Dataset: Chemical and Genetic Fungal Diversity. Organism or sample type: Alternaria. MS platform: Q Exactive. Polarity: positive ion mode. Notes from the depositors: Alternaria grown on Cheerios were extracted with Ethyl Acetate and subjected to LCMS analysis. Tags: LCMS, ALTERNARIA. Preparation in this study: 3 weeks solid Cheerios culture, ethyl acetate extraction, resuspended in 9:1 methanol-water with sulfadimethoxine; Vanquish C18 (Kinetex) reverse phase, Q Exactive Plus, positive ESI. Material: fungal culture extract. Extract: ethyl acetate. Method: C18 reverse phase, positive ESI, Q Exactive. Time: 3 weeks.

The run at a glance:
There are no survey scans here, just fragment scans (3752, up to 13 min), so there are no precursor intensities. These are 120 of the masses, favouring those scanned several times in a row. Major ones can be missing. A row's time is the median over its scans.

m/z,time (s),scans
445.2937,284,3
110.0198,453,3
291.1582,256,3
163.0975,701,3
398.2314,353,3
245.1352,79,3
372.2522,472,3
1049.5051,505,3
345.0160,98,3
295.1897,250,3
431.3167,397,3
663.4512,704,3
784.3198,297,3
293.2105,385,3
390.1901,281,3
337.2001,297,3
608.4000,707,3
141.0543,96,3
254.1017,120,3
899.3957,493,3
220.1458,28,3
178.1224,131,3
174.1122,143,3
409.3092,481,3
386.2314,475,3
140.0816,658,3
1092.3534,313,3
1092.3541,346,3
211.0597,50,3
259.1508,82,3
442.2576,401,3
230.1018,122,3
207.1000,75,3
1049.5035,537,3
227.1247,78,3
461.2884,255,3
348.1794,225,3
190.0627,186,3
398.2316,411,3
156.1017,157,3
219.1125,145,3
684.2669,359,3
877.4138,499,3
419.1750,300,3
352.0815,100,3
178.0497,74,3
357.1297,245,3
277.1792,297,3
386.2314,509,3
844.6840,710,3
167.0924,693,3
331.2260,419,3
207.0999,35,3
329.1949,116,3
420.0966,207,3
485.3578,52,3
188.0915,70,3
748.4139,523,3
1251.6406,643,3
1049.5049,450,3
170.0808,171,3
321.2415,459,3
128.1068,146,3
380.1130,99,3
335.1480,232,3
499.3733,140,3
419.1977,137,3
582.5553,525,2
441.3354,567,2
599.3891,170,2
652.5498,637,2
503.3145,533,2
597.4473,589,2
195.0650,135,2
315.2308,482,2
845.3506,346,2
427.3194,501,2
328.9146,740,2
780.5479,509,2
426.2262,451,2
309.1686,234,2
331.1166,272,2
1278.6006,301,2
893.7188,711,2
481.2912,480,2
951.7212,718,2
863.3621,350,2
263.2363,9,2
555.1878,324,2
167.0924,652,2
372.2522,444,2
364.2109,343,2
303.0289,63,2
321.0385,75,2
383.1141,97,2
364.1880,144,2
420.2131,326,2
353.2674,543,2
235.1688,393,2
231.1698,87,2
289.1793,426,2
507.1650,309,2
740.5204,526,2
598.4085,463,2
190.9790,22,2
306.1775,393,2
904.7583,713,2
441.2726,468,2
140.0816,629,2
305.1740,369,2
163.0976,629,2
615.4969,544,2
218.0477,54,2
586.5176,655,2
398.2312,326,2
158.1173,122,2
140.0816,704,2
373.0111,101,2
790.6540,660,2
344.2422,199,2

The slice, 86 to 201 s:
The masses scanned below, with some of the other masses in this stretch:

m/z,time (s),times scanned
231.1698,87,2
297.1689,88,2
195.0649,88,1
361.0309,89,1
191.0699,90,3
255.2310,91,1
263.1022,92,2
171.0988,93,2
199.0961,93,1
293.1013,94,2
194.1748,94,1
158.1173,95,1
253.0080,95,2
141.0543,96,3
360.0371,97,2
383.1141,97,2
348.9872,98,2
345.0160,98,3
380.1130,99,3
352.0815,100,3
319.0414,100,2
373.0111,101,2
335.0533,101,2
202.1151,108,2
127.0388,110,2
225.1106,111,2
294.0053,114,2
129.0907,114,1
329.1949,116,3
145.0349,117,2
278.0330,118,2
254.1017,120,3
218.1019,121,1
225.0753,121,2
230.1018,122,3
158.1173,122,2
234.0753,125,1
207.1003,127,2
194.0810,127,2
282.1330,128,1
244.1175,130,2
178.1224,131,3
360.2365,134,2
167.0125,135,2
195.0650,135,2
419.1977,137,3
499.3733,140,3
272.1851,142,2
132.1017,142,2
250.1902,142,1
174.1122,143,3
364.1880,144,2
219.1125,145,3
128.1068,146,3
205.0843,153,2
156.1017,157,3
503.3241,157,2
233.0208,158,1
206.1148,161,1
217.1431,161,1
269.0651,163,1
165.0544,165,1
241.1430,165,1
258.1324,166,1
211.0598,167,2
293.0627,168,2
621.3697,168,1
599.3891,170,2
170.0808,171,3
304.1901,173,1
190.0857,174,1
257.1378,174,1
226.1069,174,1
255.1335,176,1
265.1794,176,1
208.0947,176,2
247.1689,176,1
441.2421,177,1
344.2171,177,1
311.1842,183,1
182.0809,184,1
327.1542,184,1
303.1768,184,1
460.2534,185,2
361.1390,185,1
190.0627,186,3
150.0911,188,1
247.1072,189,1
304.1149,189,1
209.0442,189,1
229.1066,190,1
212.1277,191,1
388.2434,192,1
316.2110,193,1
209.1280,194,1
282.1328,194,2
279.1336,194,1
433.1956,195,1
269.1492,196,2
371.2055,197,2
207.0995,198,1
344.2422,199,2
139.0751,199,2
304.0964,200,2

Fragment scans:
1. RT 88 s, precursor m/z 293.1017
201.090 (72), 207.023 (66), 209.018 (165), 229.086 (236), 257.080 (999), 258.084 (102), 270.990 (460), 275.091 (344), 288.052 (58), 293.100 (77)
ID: Tentatively Altenuene, COc1cc(O)c2c(c1)C1=CC(O)C(O)CC1(C)OC2=O (C15H16O6, [M+H]+).
Fragment ions:
  201.090 C13H13O2+
  229.086 C14H13O3+
  257.080 C15H13O4+
  275.091 C15H15O5+
  293.100 C15H17O6+ (precursor)
Possible structures for C15H16O6 [M+H]+ (probability):
  Altenuene, COc1cc(O)c2c(c1)C1=CC(O)C(O)CC1(C)OC2=O (60%)
  not listed (40%)

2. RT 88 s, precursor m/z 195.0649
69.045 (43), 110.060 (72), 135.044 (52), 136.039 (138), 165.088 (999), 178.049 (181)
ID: Ion formula C10H11O4+; adduct and structure open. This scan alone may not settle the call. Much of the strong signal is not assigned to this ion.

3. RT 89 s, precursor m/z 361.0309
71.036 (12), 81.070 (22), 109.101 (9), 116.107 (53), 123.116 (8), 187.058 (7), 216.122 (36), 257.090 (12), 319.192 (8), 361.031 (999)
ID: Best ion formula, uncertain: C15H14KO8+. Another ion of the same compound would help confirm this.

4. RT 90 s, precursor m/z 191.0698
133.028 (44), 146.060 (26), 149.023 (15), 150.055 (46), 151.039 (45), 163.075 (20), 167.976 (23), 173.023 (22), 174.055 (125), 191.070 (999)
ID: Probably not a sample metabolite as such: calcium adduct ion, CaC5H15N2O3+.

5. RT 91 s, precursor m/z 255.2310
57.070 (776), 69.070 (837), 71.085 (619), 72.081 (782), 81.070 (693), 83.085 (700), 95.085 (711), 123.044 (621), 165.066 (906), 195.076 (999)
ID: Ion formula C16H31O2+; adduct and structure open.
Fragment ions:
  57.070 C4H9+
  69.070 C5H9+
  71.085 C5H11+
  81.070 C6H9+
  83.085 C6H11+
  95.085 C7H11+

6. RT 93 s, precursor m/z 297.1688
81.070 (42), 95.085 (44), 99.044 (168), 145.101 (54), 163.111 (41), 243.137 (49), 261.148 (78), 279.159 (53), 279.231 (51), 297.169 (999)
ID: Ion formula C16H25O5+; adduct and structure open.
Fragment ions:
  81.070 C6H9+
  95.085 C7H11+
  99.044 C5H7O2+
  145.101 C11H13+
  163.111 C11H15O+
  243.137 C16H19O2+
  261.148 C16H21O3+
  279.159 C16H23O4+
  297.169 C16H25O5+ (precursor)

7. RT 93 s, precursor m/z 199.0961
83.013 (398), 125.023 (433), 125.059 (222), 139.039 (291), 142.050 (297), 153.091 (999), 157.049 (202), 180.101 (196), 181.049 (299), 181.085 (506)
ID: Ion C10H15O4+, likely [M+H]+ of C10H14O4; structure open.
Fragment ions:
  83.013 C4H3O2+
  125.023 C6H5O3+
  125.059 C7H9O2+
  139.039 C7H7O3+
  153.091 C9H13O2+
  157.049 C7H9O4+
  181.085 C10H13O3+

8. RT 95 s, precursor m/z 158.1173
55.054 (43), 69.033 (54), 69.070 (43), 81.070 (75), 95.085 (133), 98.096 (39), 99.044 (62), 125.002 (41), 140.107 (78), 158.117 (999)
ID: Ion formula C8H16NO2+; adduct and structure open.
Fragment ions:
  55.054 C4H7+
  69.033 C4H5O+
  69.070 C5H9+
  81.070 C6H9+
  95.085 C7H11+
  98.096 C6H12N+
  99.044 C5H7O2+
  140.107 C8H14NO+
  158.117 C8H16NO2+ (precursor)

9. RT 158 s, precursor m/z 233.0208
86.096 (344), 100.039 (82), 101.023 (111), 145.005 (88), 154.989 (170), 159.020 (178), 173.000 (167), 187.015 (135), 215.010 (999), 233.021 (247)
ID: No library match. Formula: undetermined. Precursor loses H2O to 215.010, CH2O2 to 187.015, C2H4O2 to 173.000, C2H2O3 to 159.020. By mass alone: 101.023 C4H5O3+, 100.039 C4H6NO2+.

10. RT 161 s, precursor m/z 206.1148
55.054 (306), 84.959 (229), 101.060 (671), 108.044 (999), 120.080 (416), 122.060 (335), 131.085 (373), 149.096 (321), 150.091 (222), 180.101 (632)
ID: Ion formula C10H17NNaO2+; adduct and structure open. Another ion of the same compound would help confirm this.
Fragment ions:
  55.054 C4H7+
  101.060 C5H9O2+
  108.044 C6H6NO+
  120.080 C8H10N+
  122.060 C7H8NO+
  131.085 C10H11+
  149.096 C10H13O+
  150.091 C9H12NO+

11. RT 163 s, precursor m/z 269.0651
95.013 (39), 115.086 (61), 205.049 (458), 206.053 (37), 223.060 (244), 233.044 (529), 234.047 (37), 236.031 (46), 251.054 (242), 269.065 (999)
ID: Ion C12H13O7+, likely [M+H]+ of C12H12O7; structure open.
Fragment ions:
  95.013 C5H3O2+
  205.049 C11H9O4+
  223.060 C11H11O5+
  233.044 C12H9O5+
  251.054 C12H11O6+
  269.065 C12H13O7+ (precursor)

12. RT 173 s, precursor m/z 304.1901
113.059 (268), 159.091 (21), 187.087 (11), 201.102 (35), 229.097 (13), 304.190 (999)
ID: Best ion formula, uncertain: C18H26NO3+.
Fragment ions:
  113.059 C6H9O2+
  304.190 C18H26NO3+ (precursor)

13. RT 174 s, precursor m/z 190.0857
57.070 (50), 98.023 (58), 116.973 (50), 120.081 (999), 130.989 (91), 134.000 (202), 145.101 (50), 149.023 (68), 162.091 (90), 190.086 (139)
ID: Ion C11H12NO2+, likely [M+H]+ of C11H11NO2; structure open.
Fragment ions:
  98.023 C4H4NO2+
  120.081 C8H10N+
  162.091 C10H12NO+
  190.086 C11H12NO2+ (precursor)

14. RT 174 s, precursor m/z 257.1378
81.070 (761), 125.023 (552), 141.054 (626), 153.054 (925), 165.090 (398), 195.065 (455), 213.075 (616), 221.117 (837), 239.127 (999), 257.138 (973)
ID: Ion C13H21O5+, likely [M+H]+ of C13H20O5; structure open.
Fragment ions:
  81.070 C6H9+
  125.023 C6H5O3+
  141.054 C7H9O3+
  153.054 C8H9O3+
  165.090 C10H13O2+
  195.065 C10H11O4+
  213.075 C10H13O5+
  221.117 C13H17O3+
  239.127 C13H19O4+
  257.138 C13H21O5+ (precursor)
Possible structures for C13H20O5 [M+H]+ (probability):
  Cc1c(O)cc(CC(O)CCC(C)CO)oc1=O (in silico) (7%)
  Cc1c(O)cc(CC(O)CCCCCO)oc1=O (in silico) (3%)
  not listed (90%)

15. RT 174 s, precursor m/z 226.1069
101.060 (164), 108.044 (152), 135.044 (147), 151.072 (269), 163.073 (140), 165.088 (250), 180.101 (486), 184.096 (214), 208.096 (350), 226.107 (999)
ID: Ion C11H16NO4+, likely [M+H]+ of C11H15NO4; structure open.
Fragment ions:
  101.060 C5H9O2+
  108.044 C6H6NO+
  135.044 C8H7O2+
  180.101 C10H14NO2+
  184.096 C9H14NO3+
  208.096 C11H14NO3+
  226.107 C11H16NO4+ (precursor)
Possible structures for C11H15NO4 [M+H]+ (probability):
  5-[2-formyl-5-(hydroxymethyl)pyrrol-1-yl]pentanoic acid, O=Cc1ccc(CO)n1CCCCC(=O)O (in silico) (11%)
  not listed (89%)

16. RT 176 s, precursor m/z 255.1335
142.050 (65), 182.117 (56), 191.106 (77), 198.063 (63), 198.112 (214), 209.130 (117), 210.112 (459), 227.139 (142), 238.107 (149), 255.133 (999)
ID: Ion C12H19N2O4+, likely [M+H]+ of C12H18N2O4; structure open.
Fragment ions:
  142.050 C6H8NO3+
  182.117 C10H16NO2+
  198.063 C8H10N2O4+•
  198.112 C10H16NO3+
  210.112 C11H16NO3+
  227.139 C11H19N2O3+
  238.107 C12H16NO4+
  255.133 C12H19N2O4+ (precursor)

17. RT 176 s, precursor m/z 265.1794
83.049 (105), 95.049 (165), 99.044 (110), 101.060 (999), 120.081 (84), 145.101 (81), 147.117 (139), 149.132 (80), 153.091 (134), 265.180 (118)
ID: Ion formula C16H25O3+; adduct and structure open.
Fragment ions:
  83.049 C5H7O+
  95.049 C6H7O+
  99.044 C5H7O2+
  101.060 C5H9O2+
  145.101 C11H13+
  147.117 C11H15+
  149.132 C11H17+
  153.091 C9H13O2+
  265.180 C16H25O3+ (precursor)

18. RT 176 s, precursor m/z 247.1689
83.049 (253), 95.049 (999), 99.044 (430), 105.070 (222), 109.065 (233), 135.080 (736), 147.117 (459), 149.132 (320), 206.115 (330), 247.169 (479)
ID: Ion formula C16H23O2+; adduct and structure open.
Fragment ions:
  83.049 C5H7O+
  95.049 C6H7O+
  99.044 C5H7O2+
  105.070 C8H9+
  109.065 C7H9O+
  135.080 C9H11O+
  147.117 C11H15+
  149.132 C11H17+
  247.169 C16H23O2+ (precursor)

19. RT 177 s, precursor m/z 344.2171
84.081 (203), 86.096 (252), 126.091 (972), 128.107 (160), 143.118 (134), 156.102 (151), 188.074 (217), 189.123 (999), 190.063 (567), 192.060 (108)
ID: Ion C16H30N3O5+, likely [M+H]+ of C16H29N3O5; structure open. Class: Carboxylic acids and derivatives.
Fragment ions:
  84.081 C5H10N+
  86.096 C5H12N+
  126.091 C7H12NO+
  128.107 C7H14NO+
  143.118 C7H15N2O+
  156.102 C8H14NO2+
  189.123 C8H17N2O3+
Possible structures for C16H29N3O5 [M+H]+ (probability):
  CC(=O)NCCCCC(NC(=O)C(CC(C)C)NC(C)=O)C(=O)O (in silico) (15%)
  CCC(C)C(NC(C)=O)C(=O)NC(CCCCNC(C)=O)C(=O)O (in silico) (4%)
  not listed (81%)

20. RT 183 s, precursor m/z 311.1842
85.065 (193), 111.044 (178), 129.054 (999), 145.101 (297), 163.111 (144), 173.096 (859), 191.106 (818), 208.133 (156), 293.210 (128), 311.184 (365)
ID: Ion formula C17H27O5+; adduct and structure open.
Fragment ions:
  85.065 C5H9O+
  111.044 C6H7O2+
  129.054 C6H9O3+
  145.101 C11H13+
  163.111 C11H15O+
  191.106 C12H15O2+
  311.184 C17H27O5+ (precursor)

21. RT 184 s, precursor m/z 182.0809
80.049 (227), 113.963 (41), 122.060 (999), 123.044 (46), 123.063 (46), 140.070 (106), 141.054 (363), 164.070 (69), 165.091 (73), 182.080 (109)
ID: Ion formula C9H12NO3+; adduct and structure open.
Fragment ions:
  80.049 C5H6N+
  122.060 C7H8NO+
  123.044 C7H7O2+
  140.070 C7H10NO2+
  141.054 C7H9O3+
  164.070 C9H10NO2+
  182.080 C9H12NO3+ (precursor)

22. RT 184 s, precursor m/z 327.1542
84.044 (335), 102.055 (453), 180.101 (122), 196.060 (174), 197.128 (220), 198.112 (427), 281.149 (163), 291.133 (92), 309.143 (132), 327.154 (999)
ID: Ion formula C15H23N2O6+; adduct and structure open.
Fragment ions:
  84.044 C4H6NO+
  102.055 C4H8NO2+
  180.101 C10H14NO2+
  196.060 C9H10NO4+
  197.128 C10H17N2O2+
  198.112 C10H16NO3+
  281.149 C14H21N2O4+
  291.133 C15H19N2O4+
  309.143 C15H21N2O5+
  327.154 C15H23N2O6+ (precursor)

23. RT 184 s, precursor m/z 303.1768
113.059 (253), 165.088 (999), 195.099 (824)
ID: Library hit: COCN(COC)c1nc(N)nc(N(COC)COC)[nH+]1; C11H23N6O4; [M]+. Class: Organoheterocyclic compounds.
Fragment ions:
  165.088 C6H9N6+

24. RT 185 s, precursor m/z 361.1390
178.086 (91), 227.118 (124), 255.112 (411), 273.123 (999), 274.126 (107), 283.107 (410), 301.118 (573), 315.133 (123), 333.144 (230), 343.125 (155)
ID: Ion C18H21N2O6+, likely [M+H]+ of C18H20N2O6; structure open.
Fragment ions:
  178.086 C10H12NO2+
  227.118 C14H15N2O+
  255.112 C15H15N2O2+
  273.123 C15H17N2O3+
  283.107 C16H15N2O3+
  301.118 C16H17N2O4+
  315.133 C17H19N2O4+
  333.144 C17H21N2O5+
Possible structures for C18H20N2O6 [M+H]+ (probability):
  CC1=C(CCC(=O)O)C(=Cc2[nH]c(C=O)c(C)c2CCC(=O)O)NC1=O (in silico) (9%)
  Cc1c(-c2[nH]c(C=O)c(CCC(=O)O)c2C)[nH]c(C=O)c1CCC(=O)O (in silico) (3%)
  Cc1c(C=O)[nH]c(-c2[nH]c(C=O)c(C)c2CCC(=O)O)c1CCC(=O)O (in silico) (3%)
  not listed (85%)

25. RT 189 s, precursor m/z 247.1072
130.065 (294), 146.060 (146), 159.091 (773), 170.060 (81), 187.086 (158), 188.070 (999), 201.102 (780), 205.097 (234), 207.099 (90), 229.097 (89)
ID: [M+H]+, C13H14N2O3, c1(CC(N=C(C)O)C(=O)O)c[nH]c2ccccc12, N-Acetyltryptophan [level 2]. Class: Organic acids and derivatives > Carboxylic acids and derivatives.
Fragment ions:
  130.065 C9H8N+ indolylmethyl (quinolinium)
  146.060 C9H8NO+
  159.091 C10H11N2+ tryptophan immonium
  170.060 C11H8NO+
  187.086 C11H11N2O+
  188.070 C11H10NO2+
  201.102 C12H13N2O+
  205.097 C11H13N2O2+
  229.097 C13H13N2O2+

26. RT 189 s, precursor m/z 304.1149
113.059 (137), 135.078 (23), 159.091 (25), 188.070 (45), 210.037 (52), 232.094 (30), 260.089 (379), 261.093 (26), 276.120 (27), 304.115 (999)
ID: Ion C14H19NNaO5+, likely [M+Na]+ of C14H19NO5; structure open.
Fragment ions:
  113.059 C6H9O2+
  135.078 C7H12NaO+
  188.070 C11H10NO2+
  210.037 C7H9NNaO5+
  232.094 C11H15NNaO3+
  260.089 C12H15NNaO4+
  276.120 C13H19NNaO4+
  304.115 C14H19NNaO5+ (precursor)

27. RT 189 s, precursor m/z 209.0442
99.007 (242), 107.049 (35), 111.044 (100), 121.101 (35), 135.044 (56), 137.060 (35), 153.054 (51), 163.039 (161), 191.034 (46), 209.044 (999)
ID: Ion formula C10H9O5+; adduct and structure open.
Fragment ions:
  99.007 C4H3O3+
  107.049 C7H7O+
  111.044 C6H7O2+
  135.044 C8H7O2+
  137.060 C8H9O2+
  153.054 C8H9O3+
  163.039 C9H7O3+
  191.034 C10H7O4+
  209.044 C10H9O5+ (precursor)

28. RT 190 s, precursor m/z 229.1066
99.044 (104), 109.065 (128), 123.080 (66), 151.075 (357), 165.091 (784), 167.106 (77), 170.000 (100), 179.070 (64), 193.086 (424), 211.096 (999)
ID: Ion C11H17O5+, likely [M+H]+ of C11H16O5; structure open.
Fragment ions:
  99.044 C5H7O2+
  109.065 C7H9O+
  123.080 C8H11O+
  151.075 C9H11O2+
  165.091 C10H13O2+
  167.106 C10H15O2+
  179.070 C10H11O3+
  193.086 C11H13O3+
  211.096 C11H15O4+

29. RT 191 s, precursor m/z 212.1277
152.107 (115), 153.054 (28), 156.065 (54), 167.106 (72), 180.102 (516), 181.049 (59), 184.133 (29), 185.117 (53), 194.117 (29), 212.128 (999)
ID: Ion formula C11H18NO3+; adduct and structure open.
Fragment ions:
  152.107 C9H14NO+
  153.054 C8H9O3+
  156.065 C7H10NO3+
  167.106 C10H15O2+
  180.102 C10H14NO2+
  184.133 C10H18NO2+
  185.117 C10H17O3+
  194.117 C11H16NO2+
  212.128 C11H18NO3+ (precursor)

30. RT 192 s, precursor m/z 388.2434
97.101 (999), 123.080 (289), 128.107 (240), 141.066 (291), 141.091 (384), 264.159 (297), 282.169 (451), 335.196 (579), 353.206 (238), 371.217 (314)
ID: Ion C18H34N3O6+, likely [M+NH4]+ of C18H30N2O6; structure open.
Fragment ions:
  97.101 C7H13+
  123.080 C8H11O+
  128.107 C7H14NO+
  141.066 C6H9N2O2+
  141.091 C8H13O2+
  264.159 C15H22NO3+
  282.169 C15H24NO4+
  335.196 C18H27N2O4+
  353.206 C18H29N2O5+
  371.217 C18H31N2O6+

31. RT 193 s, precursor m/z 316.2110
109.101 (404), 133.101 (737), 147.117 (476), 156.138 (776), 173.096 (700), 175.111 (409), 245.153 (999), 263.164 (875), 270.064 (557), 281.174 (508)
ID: Ion formula C16H30NO5+; adduct and structure open.
Fragment ions:
  109.101 C8H13+
  133.101 C10H13+
  147.117 C11H15+
  156.138 C9H18NO+
  173.096 C12H13O+
  245.153 C16H21O2+
  263.164 C16H23O3+
  281.174 C16H25O4+

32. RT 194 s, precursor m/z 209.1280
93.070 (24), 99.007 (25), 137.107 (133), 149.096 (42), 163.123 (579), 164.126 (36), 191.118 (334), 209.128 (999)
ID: Ion formula C11H17N2O2+; adduct and structure open.
Fragment ions:
  93.070 C7H9+
  137.107 C8H13N2+
  149.096 C10H13O+
  163.123 C10H15N2+
  191.118 C11H15N2O+
  209.128 C11H17N2O2+ (precursor)

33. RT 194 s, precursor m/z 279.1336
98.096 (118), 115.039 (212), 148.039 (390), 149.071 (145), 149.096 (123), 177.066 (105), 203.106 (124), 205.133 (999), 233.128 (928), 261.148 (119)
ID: Best ion formula, uncertain: C14H19N2O4+.
Fragment ions:
  98.096 C6H12N+
  115.039 C5H7O3+
  148.039 C8H6NO2+
  149.071 C8H9N2O+
  149.096 C10H13O+
  177.066 C9H9N2O2+
  203.106 C13H15O2+
  205.133 C12H17N2O+
  233.128 C13H17N2O2+

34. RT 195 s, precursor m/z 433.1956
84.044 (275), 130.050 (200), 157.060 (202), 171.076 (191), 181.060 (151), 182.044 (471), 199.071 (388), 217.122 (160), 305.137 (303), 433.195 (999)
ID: Ion C22H29N2O7+, likely [M+H]+ of C22H28N2O7; structure open. Class: Carboxylic acids and derivatives.
Fragment ions:
  84.044 C4H6NO+
  130.050 C5H8NO3+
  157.060 C6H9N2O3+
  171.076 C7H11N2O3+
  181.060 C8H9N2O3+
  182.044 C8H8NO4+
  199.071 C8H11N2O4+
  217.122 C14H17O2+
  305.137 C17H21O5+
  433.195 C22H29N2O7+ (precursor)

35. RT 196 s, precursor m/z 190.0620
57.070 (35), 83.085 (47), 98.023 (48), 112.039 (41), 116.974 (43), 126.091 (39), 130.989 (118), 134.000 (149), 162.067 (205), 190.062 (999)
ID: Ion C8H13ClNO2+, likely [M+H]+ of C8H12ClNO2; structure open.
Fragment ions:
  57.070 C4H9+
  83.085 C6H11+
  98.023 C4H4NO2+
  112.039 C5H6NO2+
  116.974 C4H2ClO2+
  126.091 C7H12NO+
  130.989 C5H4ClO2+
  134.000 C4H5ClNO2+
  162.067 C7H13ClNO+
  190.062 C8H13ClNO2+ (precursor)

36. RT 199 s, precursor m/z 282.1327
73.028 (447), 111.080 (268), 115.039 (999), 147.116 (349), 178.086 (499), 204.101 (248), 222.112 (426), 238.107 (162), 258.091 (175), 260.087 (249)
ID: Ion C14H20NO5+, likely [M+H]+ of C14H19NO5; structure open.
Fragment ions:
  73.028 C3H5O2+
  111.080 C7H11O+
  115.039 C5H7O3+
  147.116 C11H15+
  178.086 C10H12NO2+
  204.101 C12H14NO2+
  222.112 C12H16NO3+
  238.107 C12H16NO4+

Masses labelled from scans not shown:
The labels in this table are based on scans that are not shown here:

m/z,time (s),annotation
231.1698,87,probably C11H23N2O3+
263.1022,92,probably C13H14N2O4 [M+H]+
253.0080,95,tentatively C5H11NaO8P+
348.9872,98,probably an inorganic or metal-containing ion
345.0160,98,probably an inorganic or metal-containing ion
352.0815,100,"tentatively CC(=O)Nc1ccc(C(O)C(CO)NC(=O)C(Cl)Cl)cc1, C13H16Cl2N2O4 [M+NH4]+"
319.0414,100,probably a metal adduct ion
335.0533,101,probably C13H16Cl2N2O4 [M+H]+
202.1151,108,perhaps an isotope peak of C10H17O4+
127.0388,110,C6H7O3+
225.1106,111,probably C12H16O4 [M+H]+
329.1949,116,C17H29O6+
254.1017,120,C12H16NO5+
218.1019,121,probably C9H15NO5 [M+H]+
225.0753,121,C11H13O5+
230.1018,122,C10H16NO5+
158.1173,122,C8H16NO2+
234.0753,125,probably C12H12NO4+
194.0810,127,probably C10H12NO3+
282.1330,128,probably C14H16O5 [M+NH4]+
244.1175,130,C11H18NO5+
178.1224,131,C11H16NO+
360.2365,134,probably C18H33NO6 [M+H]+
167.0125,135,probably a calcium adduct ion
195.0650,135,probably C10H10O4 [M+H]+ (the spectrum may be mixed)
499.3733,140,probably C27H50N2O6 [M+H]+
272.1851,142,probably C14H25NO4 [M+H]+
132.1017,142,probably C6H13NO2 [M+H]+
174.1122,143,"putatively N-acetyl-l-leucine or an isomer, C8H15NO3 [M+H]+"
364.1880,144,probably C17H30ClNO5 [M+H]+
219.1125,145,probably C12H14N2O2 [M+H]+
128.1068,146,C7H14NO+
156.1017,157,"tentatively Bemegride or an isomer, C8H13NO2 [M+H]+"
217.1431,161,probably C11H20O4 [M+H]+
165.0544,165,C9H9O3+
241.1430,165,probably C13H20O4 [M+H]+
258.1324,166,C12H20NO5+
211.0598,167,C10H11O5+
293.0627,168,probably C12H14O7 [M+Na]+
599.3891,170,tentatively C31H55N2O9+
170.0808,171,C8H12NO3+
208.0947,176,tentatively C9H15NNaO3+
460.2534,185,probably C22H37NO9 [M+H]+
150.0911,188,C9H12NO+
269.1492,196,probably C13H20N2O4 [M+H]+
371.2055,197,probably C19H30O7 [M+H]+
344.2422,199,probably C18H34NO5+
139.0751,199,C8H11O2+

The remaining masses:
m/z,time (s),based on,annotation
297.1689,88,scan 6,C16H25O5+
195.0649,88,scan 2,probably C10H11O4+ (the spectrum may be mixed)
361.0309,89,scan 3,tentatively C15H14KO8+
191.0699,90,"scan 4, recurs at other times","probably a calcium adduct ion (perhaps background, or a peak's tail)"
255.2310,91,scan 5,C16H31O2+
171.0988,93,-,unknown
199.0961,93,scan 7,probably C10H14O4 [M+H]+
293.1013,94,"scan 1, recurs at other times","tentatively Altenuene, C15H16O6 [M+H]+ (perhaps background, or a peak's tail)"
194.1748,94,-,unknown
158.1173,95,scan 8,C8H16NO2+
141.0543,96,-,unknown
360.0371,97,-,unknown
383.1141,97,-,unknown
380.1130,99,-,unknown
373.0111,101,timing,probably [M+K]+ of the molecule that gives 352.0815 (tentatively CC(=O)Nc1ccc(C(O)C(CO)NC(=O)C(Cl)Cl)cc1)
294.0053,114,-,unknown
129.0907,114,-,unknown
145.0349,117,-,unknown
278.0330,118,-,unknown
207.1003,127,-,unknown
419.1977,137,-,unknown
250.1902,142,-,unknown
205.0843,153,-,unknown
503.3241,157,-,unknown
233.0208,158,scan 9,unknown
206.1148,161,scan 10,probably C10H17NNaO2+
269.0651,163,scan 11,probably C12H12O7 [M+H]+
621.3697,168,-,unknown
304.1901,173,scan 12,tentatively C18H26NO3+
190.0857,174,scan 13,probably C11H11NO2 [M+H]+
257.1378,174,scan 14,probably C13H20O5 [M+H]+
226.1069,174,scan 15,probably C11H15NO4 [M+H]+
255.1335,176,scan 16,probably C12H18N2O4 [M+H]+
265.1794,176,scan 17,C16H25O3+
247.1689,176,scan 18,C16H23O2+
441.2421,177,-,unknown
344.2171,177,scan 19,probably C16H29N3O5 [M+H]+
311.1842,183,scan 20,C17H27O5+
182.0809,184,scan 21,C9H12NO3+
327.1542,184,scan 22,C15H23N2O6+
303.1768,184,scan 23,"putatively COCN(COC)c1nc(N)nc(N(COC)COC)[nH+]1, C11H23N6O4 [M]+, usually a lab contaminant"
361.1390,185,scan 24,probably C18H20N2O6 [M+H]+
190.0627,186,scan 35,probably C8H12ClNO2 [M+H]+
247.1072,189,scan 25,"putatively N-Acetyltryptophan, C13H14N2O3 [M+H]+"
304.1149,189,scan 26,probably C14H19NO5 [M+Na]+
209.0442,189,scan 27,C10H9O5+
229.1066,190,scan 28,probably C11H16O5 [M+H]+
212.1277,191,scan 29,C11H18NO3+
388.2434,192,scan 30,probably C18H30N2O6 [M+NH4]+
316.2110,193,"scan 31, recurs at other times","C16H30NO5+ (perhaps background, or a peak's tail)"
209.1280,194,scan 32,C11H17N2O2+
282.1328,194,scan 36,probably C14H19NO5 [M+H]+
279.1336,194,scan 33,tentatively C14H19N2O4+
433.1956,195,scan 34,probably C22H28N2O7 [M+H]+
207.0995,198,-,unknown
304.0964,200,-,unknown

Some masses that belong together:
- At 100 s, 2 masses probably come from one molecule, tentatively CC(=O)Nc1ccc(C(O)C(CO)NC(=O)C(Cl)Cl)cc1 (C13H16Cl2N2O4): 352.0815 [M+NH4]+ and 373.0111 [M+K]+.